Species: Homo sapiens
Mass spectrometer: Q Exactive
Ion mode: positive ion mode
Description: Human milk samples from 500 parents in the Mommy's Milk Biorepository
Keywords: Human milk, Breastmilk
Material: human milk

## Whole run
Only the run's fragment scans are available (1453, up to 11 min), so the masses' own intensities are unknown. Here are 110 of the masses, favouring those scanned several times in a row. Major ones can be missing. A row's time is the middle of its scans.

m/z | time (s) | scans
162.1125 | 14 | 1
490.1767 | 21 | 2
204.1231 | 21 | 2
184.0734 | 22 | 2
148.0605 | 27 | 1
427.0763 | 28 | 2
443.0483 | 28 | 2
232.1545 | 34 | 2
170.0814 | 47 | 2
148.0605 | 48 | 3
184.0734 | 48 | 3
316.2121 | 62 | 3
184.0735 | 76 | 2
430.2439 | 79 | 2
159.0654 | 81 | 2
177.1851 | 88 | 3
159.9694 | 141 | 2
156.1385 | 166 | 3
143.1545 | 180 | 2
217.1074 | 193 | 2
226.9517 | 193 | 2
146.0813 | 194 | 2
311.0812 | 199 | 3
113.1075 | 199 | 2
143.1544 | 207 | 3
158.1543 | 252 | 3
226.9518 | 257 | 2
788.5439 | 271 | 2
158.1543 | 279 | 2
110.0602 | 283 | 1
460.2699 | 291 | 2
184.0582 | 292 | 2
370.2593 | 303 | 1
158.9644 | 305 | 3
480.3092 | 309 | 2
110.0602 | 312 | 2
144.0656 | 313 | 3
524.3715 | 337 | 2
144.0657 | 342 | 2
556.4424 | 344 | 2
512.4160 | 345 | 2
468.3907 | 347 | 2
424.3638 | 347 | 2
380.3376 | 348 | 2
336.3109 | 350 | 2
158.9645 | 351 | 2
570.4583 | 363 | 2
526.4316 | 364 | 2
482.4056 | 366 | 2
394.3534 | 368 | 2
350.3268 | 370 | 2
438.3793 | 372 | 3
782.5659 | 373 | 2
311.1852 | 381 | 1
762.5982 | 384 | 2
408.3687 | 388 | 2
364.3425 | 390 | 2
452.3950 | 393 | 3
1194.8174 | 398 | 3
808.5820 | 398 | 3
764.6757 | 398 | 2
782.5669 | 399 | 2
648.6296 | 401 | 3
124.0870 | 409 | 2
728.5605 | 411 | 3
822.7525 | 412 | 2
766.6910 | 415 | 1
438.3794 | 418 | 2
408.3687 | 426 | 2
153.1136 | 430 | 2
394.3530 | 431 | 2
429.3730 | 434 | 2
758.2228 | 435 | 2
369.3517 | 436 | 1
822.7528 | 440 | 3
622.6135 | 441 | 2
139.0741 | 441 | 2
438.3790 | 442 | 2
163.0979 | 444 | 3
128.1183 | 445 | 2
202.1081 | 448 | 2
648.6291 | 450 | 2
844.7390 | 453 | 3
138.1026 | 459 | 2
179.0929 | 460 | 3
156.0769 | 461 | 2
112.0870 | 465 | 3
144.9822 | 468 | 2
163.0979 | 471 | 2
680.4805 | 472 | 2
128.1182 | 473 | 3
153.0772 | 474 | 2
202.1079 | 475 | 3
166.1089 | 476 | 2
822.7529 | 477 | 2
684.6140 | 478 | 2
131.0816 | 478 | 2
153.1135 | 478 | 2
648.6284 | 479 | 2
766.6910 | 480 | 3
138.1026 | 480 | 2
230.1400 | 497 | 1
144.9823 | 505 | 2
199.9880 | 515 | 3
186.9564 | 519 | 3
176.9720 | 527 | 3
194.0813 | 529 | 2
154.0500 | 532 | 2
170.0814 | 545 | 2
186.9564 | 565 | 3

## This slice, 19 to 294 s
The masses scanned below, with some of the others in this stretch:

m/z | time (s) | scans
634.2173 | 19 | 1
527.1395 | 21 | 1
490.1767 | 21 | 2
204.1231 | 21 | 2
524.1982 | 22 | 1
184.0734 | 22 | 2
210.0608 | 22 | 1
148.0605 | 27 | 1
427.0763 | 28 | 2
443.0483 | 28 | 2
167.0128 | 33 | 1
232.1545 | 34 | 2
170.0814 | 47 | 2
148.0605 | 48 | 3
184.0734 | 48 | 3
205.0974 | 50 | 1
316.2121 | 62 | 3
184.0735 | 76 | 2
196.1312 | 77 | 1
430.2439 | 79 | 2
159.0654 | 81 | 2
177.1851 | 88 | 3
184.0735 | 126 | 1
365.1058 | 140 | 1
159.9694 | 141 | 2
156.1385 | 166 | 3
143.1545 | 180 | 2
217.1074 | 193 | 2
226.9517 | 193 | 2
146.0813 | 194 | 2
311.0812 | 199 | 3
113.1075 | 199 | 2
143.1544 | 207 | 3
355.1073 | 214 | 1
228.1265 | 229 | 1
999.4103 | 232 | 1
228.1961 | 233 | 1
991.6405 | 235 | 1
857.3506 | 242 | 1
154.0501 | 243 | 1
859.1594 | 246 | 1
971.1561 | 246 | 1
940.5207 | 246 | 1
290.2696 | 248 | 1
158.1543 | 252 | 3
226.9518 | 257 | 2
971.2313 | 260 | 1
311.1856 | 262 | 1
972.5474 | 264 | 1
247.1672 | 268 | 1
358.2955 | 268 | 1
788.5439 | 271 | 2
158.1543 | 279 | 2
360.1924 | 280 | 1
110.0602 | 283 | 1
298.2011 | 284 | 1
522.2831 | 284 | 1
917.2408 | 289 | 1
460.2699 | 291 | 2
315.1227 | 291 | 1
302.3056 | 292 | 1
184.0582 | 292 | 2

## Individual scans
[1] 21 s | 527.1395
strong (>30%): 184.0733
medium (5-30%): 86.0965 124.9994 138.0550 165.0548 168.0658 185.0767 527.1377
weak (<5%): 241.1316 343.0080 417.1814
By mass alone: 168.0658 C8H10NO3+, 138.0550 C7H8NO2+, 86.0965 C5H12N+.

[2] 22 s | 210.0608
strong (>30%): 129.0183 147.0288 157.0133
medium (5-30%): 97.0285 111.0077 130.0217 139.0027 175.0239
[M+NH4]+ of C6H8O7, probably Citric acid, O=C(O)CC(O)(CC(=O)O)C(=O)O. Likely class: Carboxylic acids and derivatives.
Ranked candidates for C6H8O7 [M+NH4]+:
Citric acid, O=C(O)CC(O)(CC(=O)O)C(=O)O 90%
other 10%
Fragment ions:
97.0285 C5H5O2+
111.0077 C5H3O3+
129.0183 C5H5O4+
147.0288 C5H7O5+
157.0133 C6H5O5+
175.0239 C6H7O6+

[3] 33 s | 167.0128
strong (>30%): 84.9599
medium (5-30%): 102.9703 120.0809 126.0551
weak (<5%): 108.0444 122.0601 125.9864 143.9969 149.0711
Likely calcium adduct ion: CaC5H7N2O2+.

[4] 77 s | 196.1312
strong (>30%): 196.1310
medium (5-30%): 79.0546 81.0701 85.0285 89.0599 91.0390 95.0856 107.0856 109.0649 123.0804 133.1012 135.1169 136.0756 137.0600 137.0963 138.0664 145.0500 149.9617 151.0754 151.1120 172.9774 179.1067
The ion is C9H19NNaO2+. Another ion of the same compound would help confirm this.

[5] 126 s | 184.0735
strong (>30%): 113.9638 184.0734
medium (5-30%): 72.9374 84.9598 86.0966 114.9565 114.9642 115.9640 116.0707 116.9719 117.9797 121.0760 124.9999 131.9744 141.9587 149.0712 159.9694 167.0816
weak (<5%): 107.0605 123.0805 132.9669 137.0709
The ion is C5H15NO4P+. Some main peaks are unassigned, so the spectrum may be mixed.

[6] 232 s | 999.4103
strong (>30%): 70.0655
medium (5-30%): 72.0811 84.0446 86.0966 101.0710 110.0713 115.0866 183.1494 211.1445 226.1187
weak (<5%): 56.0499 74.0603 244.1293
By mass alone: 115.0866 C5H11N2O+, 110.0713 C5H8N3+, 101.0710 C4H9N2O+, 86.0966 C5H12N+, 84.0446 C4H6NO+, 72.0811 C4H10N+, 70.0655 C4H8N+. Possible markers: 86.0966 (leucine or isoleucine immonium), 84.0446 (glutamate or glutamine fragment), 70.0655 (proline immonium).

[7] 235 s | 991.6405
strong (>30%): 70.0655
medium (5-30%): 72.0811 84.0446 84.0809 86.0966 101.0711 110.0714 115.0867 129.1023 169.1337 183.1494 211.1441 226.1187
By mass alone: 169.1337 C9H17N2O+, 129.1023 C6H13N2O+, 115.0867 C5H11N2O+, 110.0714 C5H8N3+, 101.0711 C4H9N2O+, 86.0966 C5H12N+, 84.0809 C5H10N+, 84.0446 C4H6NO+, 72.0811 C4H10N+, 70.0655 C4H8N+. Possible markers: 86.0966 (leucine or isoleucine immonium), 84.0446 (glutamate or glutamine fragment), 70.0655 (proline immonium).

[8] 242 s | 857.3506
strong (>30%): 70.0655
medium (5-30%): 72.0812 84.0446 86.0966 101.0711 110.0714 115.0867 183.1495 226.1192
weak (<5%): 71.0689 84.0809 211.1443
By mass alone: 115.0867 C5H11N2O+, 110.0714 C5H8N3+, 101.0711 C4H9N2O+, 86.0966 C5H12N+, 84.0446 C4H6NO+, 72.0812 C4H10N+, 70.0655 C4H8N+. Possible markers: 86.0966 (leucine or isoleucine immonium), 84.0446 (glutamate or glutamine fragment), 70.0655 (proline immonium).

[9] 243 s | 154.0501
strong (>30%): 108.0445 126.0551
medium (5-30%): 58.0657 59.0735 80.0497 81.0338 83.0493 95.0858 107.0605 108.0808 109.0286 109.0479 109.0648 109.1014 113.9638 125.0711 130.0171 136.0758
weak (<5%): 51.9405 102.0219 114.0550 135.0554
Losses from the precursor: CO to 126.0551, CH2O2 to 108.0445, C2H2O3 to 80.0497. Tentative formulas, best first: C7H8NO3+, score 0.88. Top candidate: [M+H]+ of C7H7NO3. Assuming C7H8NO3+: assigned product ions: 126.0551 C6H8NO2+, 109.0286 C6H5O2+, 108.0445 C6H6NO+, 83.0493 C5H7O+, 81.0338 C5H5O+, 80.0497 C5H6N+. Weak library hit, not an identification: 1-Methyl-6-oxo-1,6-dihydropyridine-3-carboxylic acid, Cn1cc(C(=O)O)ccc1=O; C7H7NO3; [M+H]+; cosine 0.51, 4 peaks.

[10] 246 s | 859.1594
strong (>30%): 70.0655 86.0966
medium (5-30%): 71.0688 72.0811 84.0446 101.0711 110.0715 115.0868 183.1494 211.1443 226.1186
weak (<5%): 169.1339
By mass alone: 115.0868 C5H11N2O+, 110.0715 C5H8N3+, 101.0711 C4H9N2O+, 86.0966 C5H12N+, 84.0446 C4H6NO+, 72.0811 C4H10N+, 70.0655 C4H8N+. Possible markers: 86.0966 (leucine or isoleucine immonium), 84.0446 (glutamate or glutamine fragment), 70.0655 (proline immonium).

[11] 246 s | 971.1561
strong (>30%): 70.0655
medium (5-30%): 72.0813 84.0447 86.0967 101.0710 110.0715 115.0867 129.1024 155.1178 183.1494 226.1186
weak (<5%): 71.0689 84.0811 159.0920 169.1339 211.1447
By mass alone: 155.1178 C8H15N2O+, 129.1024 C6H13N2O+, 115.0867 C5H11N2O+, 110.0715 C5H8N3+, 101.0710 C4H9N2O+, 86.0967 C5H12N+, 84.0447 C4H6NO+, 72.0813 C4H10N+, 70.0655 C4H8N+. Possible markers: 86.0967 (leucine or isoleucine immonium), 84.0447 (glutamate or glutamine fragment), 70.0655 (proline immonium).

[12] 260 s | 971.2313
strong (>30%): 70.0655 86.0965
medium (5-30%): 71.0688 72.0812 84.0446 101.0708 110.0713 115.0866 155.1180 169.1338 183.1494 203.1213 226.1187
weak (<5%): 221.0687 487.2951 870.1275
By mass alone: 169.1338 C9H17N2O+, 155.1180 C8H15N2O+, 115.0866 C5H11N2O+, 110.0713 C5H8N3+, 101.0708 C4H9N2O+, 86.0965 C5H12N+, 84.0446 C4H6NO+, 72.0812 C4H10N+, 70.0655 C4H8N+. Possible markers: 86.0965 (leucine or isoleucine immonium), 84.0446 (glutamate or glutamine fragment), 70.0655 (proline immonium).

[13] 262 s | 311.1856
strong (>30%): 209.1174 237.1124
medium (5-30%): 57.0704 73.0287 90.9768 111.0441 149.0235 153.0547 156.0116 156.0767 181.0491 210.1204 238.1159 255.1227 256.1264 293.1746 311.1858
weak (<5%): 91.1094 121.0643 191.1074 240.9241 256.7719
Best ion formula, uncertain: C17H27O5+.
Fragment ions:
57.0704 C4H9+
73.0287 C3H5O2+
111.0441 C6H7O2+
121.0643 C8H9O+
149.0235 C8H5O3+
153.0547 C8H9O3+
181.0491 C9H9O4+
191.1074 C12H15O2+
209.1174 C12H17O3+
237.1124 C13H17O4+
255.1227 C13H19O5+
293.1746 C17H25O4+
311.1858 C17H27O5+ (precursor)

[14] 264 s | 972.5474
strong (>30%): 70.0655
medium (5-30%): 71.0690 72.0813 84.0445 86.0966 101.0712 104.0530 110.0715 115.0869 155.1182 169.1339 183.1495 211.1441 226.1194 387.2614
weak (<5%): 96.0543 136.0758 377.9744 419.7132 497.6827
By mass alone: 169.1339 C9H17N2O+, 155.1182 C8H15N2O+, 115.0869 C5H11N2O+, 110.0715 C5H8N3+, 101.0712 C4H9N2O+, 86.0966 C5H12N+, 84.0445 C4H6NO+, 72.0813 C4H10N+, 70.0655 C4H8N+. Possible markers: 110.0715 (histidine immonium), 86.0966 (leucine or isoleucine immonium), 84.0445 (glutamate or glutamine fragment).

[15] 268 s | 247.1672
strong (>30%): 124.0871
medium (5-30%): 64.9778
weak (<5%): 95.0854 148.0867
The ion is C12H19N6+.
Fragment ions:
95.0854 C7H11+
124.0871 C6H10N3+
148.0867 C8H10N3+

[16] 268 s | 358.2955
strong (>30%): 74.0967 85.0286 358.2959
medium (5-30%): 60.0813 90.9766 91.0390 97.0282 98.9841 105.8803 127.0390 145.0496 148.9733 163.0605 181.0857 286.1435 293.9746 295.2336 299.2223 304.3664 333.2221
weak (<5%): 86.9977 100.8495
Fragments are those of a acylcarnitine. Mass fits CAR 13:0, C20H39NO4, as [M+H]+. Branching and the place of the chain on the backbone are not determined.
Fragment ions:
60.0813 C3H10N+
74.0967 C4H12N+
85.0286 C4H5O2+
91.0390 C3H7O3+
97.0282 C5H5O2+
127.0390 C6H7O3+
145.0496 C6H9O4+
181.0857 C10H13O3+
299.2223 C17H31O4+
358.2959 C20H40NO4+ (precursor)

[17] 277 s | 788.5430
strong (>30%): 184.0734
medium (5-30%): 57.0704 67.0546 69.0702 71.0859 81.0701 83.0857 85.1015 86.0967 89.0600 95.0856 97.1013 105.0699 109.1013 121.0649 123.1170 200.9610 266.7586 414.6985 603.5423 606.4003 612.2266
Ion C42H79NO10P+, likely [M+H]+ of C42H78NO10P; structure open. Likely class: Glycerophospholipids.
Fragment ions:
57.0704 C4H9+
67.0546 C5H7+
69.0702 C5H9+
71.0859 C5H11+
81.0701 C6H9+
83.0857 C6H11+
85.1015 C6H13+
86.0967 C5H12N+
95.0856 C7H11+
97.1013 C7H13+
105.0699 C8H9+
109.1013 C8H13+
121.0649 C8H9O+
123.1170 C9H15+
184.0734 C5H15NO4P+

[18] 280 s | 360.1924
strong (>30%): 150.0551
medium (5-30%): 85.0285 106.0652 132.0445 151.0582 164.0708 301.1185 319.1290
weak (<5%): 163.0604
Ion C19H26N3O4+, likely [M+NH4]+ of C19H22N2O4; structure open. Likely class: Benzene and substituted derivatives.
Ranked candidates for C19H22N2O4 [M+NH4]+:
COC(=O)Nc1ccc(Cc2ccc(NC(=O)OC(C)C)cc2)cc1 (in silico) 21%
CCCOC(=O)Nc1ccc(Cc2ccc(NC(=O)OC)cc2)cc1 5%
other 74%
Fragment ions:
85.0285 C4H5O2+
106.0652 C7H8N+
132.0445 C8H6NO+
150.0551 C8H8NO2+
164.0708 C9H10NO2+
301.1185 C16H17N2O4+

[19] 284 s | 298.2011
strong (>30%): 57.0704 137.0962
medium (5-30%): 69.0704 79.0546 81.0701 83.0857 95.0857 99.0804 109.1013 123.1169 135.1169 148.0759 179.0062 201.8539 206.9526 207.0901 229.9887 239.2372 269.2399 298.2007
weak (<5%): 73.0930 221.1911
Ion C16H28NO4+, likely [M+NH4]+ of C16H24O4; structure open.
Fragment ions:
57.0704 C4H9+
69.0704 C5H9+
79.0546 C6H7+
81.0701 C6H9+
83.0857 C6H11+
95.0857 C7H11+
99.0804 C6H11O+
109.1013 C8H13+
123.1169 C9H15+
135.1169 C10H15+
137.0962 C9H13O+
221.1911 C15H25O+
298.2007 C16H28NO4+ (precursor)

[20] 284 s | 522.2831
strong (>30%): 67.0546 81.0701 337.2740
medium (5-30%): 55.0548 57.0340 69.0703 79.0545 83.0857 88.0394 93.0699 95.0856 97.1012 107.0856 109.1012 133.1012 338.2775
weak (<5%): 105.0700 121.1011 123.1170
The ion is C24H45NO9P+.
Fragment ions:
55.0548 C4H7+
57.0340 C3H5O+
67.0546 C5H7+
69.0703 C5H9+
79.0545 C6H7+
81.0701 C6H9+
83.0857 C6H11+
88.0394 C3H6NO2+
93.0699 C7H9+
95.0856 C7H11+
97.1012 C7H13+
105.0700 C8H9+
107.0856 C8H11+
109.1012 C8H13+
121.1011 C9H13+
123.1170 C9H15+
133.1012 C10H13+
337.2740 C21H37O3+

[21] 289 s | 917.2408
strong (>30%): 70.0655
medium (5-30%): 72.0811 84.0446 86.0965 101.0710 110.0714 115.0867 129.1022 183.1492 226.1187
By mass alone: 129.1022 C6H13N2O+, 115.0867 C5H11N2O+, 110.0714 C5H8N3+, 101.0710 C4H9N2O+, 86.0965 C5H12N+, 84.0446 C4H6NO+, 72.0811 C4H10N+, 70.0655 C4H8N+. Possible markers: 86.0965 (leucine or isoleucine immonium), 84.0446 (glutamate or glutamine fragment), 70.0655 (proline immonium).

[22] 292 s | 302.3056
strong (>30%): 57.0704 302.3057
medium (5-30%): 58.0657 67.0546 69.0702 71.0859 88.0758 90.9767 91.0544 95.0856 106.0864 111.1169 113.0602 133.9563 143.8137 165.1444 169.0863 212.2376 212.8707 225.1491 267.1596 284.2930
The ion is C18H40NO2+.
Ranked candidates for C18H36O2 [M+NH4]+:
stearic acid, CCCCCCCCCCCCCCCCCC(=O)O 26%
Methyl heptadecanoate, CCCCCCCCCCCCCCCCC(=O)OC 4%
other 70%
Fragment ions:
57.0704 C4H9+
58.0657 C3H8N+
67.0546 C5H7+
69.0702 C5H9+
71.0859 C5H11+
88.0758 C4H10NO+
95.0856 C7H11+
106.0864 C4H12NO2+
111.1169 C8H15+
212.2376 C14H30N+
302.3057 C18H40NO2+ (precursor)

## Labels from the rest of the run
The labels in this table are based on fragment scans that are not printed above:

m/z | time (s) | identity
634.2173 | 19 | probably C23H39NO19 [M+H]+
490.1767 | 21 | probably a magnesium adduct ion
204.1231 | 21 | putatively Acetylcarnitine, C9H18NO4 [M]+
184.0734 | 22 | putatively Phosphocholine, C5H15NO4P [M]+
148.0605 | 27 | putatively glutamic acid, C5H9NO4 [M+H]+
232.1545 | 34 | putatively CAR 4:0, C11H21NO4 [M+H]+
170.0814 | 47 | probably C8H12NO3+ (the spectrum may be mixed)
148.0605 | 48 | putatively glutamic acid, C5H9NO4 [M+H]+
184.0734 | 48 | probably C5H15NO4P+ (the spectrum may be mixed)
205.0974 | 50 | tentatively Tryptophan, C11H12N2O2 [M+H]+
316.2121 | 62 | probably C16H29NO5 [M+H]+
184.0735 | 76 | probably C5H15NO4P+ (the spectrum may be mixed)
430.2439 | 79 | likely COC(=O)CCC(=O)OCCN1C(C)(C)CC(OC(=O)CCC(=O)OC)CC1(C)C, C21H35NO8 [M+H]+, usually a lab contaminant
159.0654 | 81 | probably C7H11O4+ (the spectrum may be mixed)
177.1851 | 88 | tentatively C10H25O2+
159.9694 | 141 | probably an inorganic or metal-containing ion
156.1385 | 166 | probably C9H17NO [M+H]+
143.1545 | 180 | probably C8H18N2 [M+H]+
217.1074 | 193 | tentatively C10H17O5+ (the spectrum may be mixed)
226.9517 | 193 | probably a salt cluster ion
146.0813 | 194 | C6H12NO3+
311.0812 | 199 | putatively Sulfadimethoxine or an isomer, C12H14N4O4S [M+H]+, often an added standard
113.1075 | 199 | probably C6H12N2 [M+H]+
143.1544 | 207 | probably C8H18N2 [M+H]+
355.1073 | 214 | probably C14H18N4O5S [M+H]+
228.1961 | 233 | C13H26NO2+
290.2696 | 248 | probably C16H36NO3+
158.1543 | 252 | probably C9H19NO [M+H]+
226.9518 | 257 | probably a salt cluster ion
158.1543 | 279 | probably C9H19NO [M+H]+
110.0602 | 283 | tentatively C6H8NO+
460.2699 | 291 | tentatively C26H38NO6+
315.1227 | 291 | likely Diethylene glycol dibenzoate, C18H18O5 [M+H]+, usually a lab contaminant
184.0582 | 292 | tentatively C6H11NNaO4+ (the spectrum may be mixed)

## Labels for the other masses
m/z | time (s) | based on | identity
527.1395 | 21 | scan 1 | not assigned
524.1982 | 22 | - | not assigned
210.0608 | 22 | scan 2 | likely Citric acid, C6H8O7 [M+NH4]+
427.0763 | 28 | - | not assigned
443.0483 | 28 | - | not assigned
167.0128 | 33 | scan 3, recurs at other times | probably a calcium adduct ion (perhaps background, or a peak's tail)
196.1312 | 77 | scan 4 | probably C9H19NNaO2+
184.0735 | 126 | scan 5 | probably C5H15NO4P+ (the spectrum may be mixed)
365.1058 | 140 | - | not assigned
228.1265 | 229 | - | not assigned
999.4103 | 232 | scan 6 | not assigned
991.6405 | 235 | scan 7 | not assigned
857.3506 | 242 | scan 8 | not assigned
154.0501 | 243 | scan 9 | not assigned
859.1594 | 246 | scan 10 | not assigned
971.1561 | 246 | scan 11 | not assigned
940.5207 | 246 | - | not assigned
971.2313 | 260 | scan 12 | not assigned
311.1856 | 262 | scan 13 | tentatively C17H27O5+
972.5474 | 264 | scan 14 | not assigned
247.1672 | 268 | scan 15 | C12H19N6+
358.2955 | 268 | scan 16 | CAR 13:0, C20H39NO4 [M+H]+
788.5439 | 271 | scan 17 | probably C42H78NO10P [M+H]+
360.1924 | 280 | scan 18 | probably C19H22N2O4 [M+NH4]+
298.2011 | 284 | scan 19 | probably C16H24O4 [M+NH4]+
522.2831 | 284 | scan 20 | C24H45NO9P+
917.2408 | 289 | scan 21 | not assigned
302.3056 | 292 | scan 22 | C18H40NO2+